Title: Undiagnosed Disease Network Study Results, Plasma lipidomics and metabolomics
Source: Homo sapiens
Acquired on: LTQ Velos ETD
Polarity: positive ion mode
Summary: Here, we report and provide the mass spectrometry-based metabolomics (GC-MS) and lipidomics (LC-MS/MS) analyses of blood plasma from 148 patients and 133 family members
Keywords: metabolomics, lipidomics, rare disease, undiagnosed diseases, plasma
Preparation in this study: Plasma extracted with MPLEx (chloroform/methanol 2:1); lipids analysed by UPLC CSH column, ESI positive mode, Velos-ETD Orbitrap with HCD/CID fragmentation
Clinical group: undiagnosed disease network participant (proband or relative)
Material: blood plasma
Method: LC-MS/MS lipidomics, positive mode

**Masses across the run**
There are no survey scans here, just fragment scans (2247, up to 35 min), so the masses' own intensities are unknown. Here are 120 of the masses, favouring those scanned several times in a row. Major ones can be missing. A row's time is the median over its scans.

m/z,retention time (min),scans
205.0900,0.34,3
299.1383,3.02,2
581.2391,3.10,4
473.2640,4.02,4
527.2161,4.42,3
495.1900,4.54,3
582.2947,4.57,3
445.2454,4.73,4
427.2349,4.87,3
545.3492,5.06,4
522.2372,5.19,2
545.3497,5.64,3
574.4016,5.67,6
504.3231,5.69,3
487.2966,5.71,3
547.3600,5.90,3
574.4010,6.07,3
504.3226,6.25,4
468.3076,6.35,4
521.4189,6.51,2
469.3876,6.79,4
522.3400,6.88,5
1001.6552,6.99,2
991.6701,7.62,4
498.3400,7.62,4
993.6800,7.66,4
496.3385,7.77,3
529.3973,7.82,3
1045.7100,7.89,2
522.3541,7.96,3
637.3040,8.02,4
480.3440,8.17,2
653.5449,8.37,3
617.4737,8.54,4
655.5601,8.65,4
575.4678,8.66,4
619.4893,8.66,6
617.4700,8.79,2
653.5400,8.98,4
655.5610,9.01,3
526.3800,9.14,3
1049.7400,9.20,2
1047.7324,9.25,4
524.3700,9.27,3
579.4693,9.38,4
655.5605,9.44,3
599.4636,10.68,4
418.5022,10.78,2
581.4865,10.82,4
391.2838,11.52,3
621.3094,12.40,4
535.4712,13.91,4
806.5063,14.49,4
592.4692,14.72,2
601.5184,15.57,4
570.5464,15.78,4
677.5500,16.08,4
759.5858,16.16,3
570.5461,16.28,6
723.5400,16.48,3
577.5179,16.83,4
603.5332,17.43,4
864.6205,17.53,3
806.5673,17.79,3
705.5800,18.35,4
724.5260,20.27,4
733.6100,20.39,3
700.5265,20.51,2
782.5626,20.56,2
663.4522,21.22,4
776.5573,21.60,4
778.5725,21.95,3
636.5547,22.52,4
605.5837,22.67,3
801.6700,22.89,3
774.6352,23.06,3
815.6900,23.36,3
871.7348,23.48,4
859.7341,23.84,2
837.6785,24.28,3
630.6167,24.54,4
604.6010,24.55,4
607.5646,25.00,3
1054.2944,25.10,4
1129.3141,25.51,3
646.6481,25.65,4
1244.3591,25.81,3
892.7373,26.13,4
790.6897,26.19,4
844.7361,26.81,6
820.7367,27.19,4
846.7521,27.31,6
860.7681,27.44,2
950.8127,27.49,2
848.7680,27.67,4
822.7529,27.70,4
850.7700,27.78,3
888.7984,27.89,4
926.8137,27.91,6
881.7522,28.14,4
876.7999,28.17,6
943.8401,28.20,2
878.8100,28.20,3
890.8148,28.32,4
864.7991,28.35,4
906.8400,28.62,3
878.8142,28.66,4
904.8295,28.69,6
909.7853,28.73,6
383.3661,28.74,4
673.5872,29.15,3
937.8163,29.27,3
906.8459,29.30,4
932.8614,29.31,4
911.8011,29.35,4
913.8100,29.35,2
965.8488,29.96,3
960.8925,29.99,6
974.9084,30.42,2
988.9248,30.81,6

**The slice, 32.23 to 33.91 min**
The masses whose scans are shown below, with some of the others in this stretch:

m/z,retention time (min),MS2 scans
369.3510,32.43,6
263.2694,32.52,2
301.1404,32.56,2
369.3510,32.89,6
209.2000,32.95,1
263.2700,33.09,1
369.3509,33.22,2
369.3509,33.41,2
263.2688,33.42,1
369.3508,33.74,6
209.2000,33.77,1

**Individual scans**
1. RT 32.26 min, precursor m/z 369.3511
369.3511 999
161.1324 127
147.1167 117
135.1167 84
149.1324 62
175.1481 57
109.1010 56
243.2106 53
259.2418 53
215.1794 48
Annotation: Composition C27H45+; not identified further. Estimated probability 1.00.
Fragment ions:
m/z 369.3511 C27H45+ precursor
m/z 259.2418 C19H31+ (C8H14 lost)
m/z 243.2106 C18H27+ (C9H18 lost)
m/z 215.1794 C16H23+ (C11H22 lost)
m/z 175.1481 C13H19+ (C14H26 lost)
m/z 161.1324 C12H17+
m/z 149.1324 C11H17+
m/z 147.1167 C11H15+
m/z 135.1167 C10H15+
m/z 109.1010 C8H13+

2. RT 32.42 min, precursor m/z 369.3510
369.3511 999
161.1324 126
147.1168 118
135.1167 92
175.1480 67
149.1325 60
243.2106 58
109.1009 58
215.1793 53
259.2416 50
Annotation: Composition C27H45+; not identified further. Estimated probability 1.00.
Fragment ions:
m/z 369.3511 C27H45+ precursor
m/z 259.2416 C19H31+ (C8H14 lost)
m/z 243.2106 C18H27+ (C9H18 lost)
m/z 215.1793 C16H23+ (C11H22 lost)
m/z 175.1480 C13H19+ (C14H26 lost)
m/z 161.1324 C12H17+
m/z 149.1325 C11H17+
m/z 147.1168 C11H15+
m/z 135.1167 C10H15+
m/z 109.1009 C8H13+

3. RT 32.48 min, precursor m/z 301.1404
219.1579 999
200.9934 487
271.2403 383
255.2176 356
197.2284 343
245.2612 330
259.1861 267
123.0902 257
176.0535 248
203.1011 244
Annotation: Ion formula probably C16H22NaO4+. A better scan would help confirm this. Some main peaks are unassigned, so the spectrum may be mixed.

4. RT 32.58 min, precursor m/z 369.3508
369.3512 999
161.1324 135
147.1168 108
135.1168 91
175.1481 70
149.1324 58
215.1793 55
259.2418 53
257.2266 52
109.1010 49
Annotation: Composition C27H45+; not identified further. Estimated probability 1.00.
Fragment ions:
m/z 369.3512 C27H45+ precursor
m/z 259.2418 C19H31+ (C8H14 lost)
m/z 257.2266 C19H29+ (C8H16 lost)
m/z 215.1793 C16H23+ (C11H22 lost)
m/z 175.1481 C13H19+ (C14H26 lost)
m/z 161.1324 C12H17+
m/z 149.1324 C11H17+
m/z 147.1168 C11H15+
m/z 135.1168 C10H15+
m/z 109.1010 C8H13+

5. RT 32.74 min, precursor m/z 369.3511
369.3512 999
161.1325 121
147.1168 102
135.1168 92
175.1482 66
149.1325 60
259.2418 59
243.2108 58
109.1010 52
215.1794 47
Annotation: Composition C27H45+; not identified further. Estimated probability 1.00.
Fragment ions:
m/z 369.3512 C27H45+ precursor
m/z 259.2418 C19H31+ (C8H14 lost)
m/z 243.2108 C18H27+ (C9H18 lost)
m/z 215.1794 C16H23+ (C11H22 lost)
m/z 175.1482 C13H19+ (C14H26 lost)
m/z 161.1325 C12H17+
m/z 149.1325 C11H17+
m/z 147.1168 C11H15+
m/z 135.1168 C10H15+
m/z 109.1010 C8H13+

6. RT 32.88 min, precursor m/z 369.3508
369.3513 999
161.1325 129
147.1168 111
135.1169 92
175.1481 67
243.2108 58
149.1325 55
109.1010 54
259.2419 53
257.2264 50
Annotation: Composition C27H45+; not identified further. Estimated probability 1.00.
Fragment ions:
m/z 369.3513 C27H45+ precursor
m/z 259.2419 C19H31+ (C8H14 lost)
m/z 257.2264 C19H29+ (C8H16 lost)
m/z 243.2108 C18H27+ (C9H18 lost)
m/z 175.1481 C13H19+ (C14H26 lost)
m/z 161.1325 C12H17+
m/z 149.1325 C11H17+
m/z 147.1168 C11H15+
m/z 135.1169 C10H15+
m/z 109.1010 C8H13+

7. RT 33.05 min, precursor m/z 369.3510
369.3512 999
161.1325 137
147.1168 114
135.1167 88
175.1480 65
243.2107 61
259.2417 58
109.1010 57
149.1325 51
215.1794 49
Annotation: Composition C27H45+; not identified further. Estimated probability 1.00.
Fragment ions:
m/z 369.3512 C27H45+ precursor
m/z 259.2417 C19H31+ (C8H14 lost)
m/z 243.2107 C18H27+ (C9H18 lost)
m/z 215.1794 C16H23+ (C11H22 lost)
m/z 175.1480 C13H19+ (C14H26 lost)
m/z 161.1325 C12H17+
m/z 149.1325 C11H17+
m/z 147.1168 C11H15+
m/z 135.1167 C10H15+
m/z 109.1010 C8H13+

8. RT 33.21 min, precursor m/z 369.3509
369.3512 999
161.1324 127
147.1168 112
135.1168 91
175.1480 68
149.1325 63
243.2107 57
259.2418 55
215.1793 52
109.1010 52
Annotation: Composition C27H45+; not identified further. Estimated probability 1.00.
Fragment ions:
m/z 369.3512 C27H45+ precursor
m/z 259.2418 C19H31+ (C8H14 lost)
m/z 243.2107 C18H27+ (C9H18 lost)
m/z 215.1793 C16H23+ (C11H22 lost)
m/z 175.1480 C13H19+ (C14H26 lost)
m/z 161.1324 C12H17+
m/z 149.1325 C11H17+
m/z 147.1168 C11H15+
m/z 135.1168 C10H15+
m/z 109.1010 C8H13+

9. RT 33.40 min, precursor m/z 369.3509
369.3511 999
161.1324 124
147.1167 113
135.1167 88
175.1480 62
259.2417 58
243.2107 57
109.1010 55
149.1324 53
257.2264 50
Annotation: Composition C27H45+; not identified further. Estimated probability 1.00. Class: Steroids and steroid derivatives.
Fragment ions:
m/z 369.3511 C27H45+ precursor
m/z 259.2417 C19H31+ (C8H14 lost)
m/z 257.2264 C19H29+ (C8H16 lost)
m/z 243.2107 C18H27+ (C9H18 lost)
m/z 175.1480 C13H19+ (C14H26 lost)
m/z 161.1324 C12H17+
m/z 149.1324 C11H17+
m/z 147.1167 C11H15+
m/z 135.1167 C10H15+
m/z 109.1010 C8H13+

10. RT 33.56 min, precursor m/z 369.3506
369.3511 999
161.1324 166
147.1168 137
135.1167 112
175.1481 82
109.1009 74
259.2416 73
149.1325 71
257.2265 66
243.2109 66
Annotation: Composition C27H45+; not identified further. Estimated probability 1.00.
Fragment ions:
m/z 369.3511 C27H45+ precursor
m/z 259.2416 C19H31+ (C8H14 lost)
m/z 257.2265 C19H29+ (C8H16 lost)
m/z 243.2109 C18H27+ (C9H18 lost)
m/z 175.1481 C13H19+ (C14H26 lost)
m/z 161.1324 C12H17+
m/z 149.1325 C11H17+
m/z 147.1168 C11H15+
m/z 135.1167 C10H15+
m/z 109.1009 C8H13+

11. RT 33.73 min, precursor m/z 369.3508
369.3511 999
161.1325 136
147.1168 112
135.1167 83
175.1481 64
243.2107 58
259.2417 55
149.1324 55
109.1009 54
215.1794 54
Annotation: Composition C27H45+; not identified further. Estimated probability 1.00.
Fragment ions:
m/z 369.3511 C27H45+ precursor
m/z 259.2417 C19H31+ (C8H14 lost)
m/z 243.2107 C18H27+ (C9H18 lost)
m/z 215.1794 C16H23+ (C11H22 lost)
m/z 175.1481 C13H19+ (C14H26 lost)
m/z 161.1325 C12H17+
m/z 149.1324 C11H17+
m/z 147.1168 C11H15+
m/z 135.1167 C10H15+
m/z 109.1009 C8H13+

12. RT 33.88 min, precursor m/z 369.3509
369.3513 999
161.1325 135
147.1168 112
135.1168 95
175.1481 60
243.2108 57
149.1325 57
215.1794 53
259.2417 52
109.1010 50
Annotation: Composition C27H45+; not identified further. Estimated probability 1.00.
Fragment ions:
m/z 369.3513 C27H45+ precursor
m/z 259.2417 C19H31+ (C8H14 lost)
m/z 243.2108 C18H27+ (C9H18 lost)
m/z 215.1794 C16H23+ (C11H22 lost)
m/z 175.1481 C13H19+ (C14H26 lost)
m/z 161.1325 C12H17+
m/z 149.1325 C11H17+
m/z 147.1168 C11H15+
m/z 135.1168 C10H15+
m/z 109.1010 C8H13+

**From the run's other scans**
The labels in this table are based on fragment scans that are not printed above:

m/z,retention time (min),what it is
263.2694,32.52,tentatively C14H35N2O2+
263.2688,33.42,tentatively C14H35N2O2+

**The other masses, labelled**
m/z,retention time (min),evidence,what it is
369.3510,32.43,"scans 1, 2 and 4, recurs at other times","C27H45+ (perhaps background, or a peak's tail)"
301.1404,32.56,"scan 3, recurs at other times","tentatively C16H22NaO4+ (the spectrum may be mixed) (perhaps background, or a peak's tail)"
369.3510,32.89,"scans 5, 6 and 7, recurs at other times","C27H45+ (perhaps background, or a peak's tail)"
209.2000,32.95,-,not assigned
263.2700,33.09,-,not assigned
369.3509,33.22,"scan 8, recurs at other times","C27H45+ (perhaps background, or a peak's tail)"
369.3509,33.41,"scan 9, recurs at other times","C27H45+ (perhaps background, or a peak's tail)"
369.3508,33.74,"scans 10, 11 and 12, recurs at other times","C27H45+ (perhaps background, or a peak's tail)"
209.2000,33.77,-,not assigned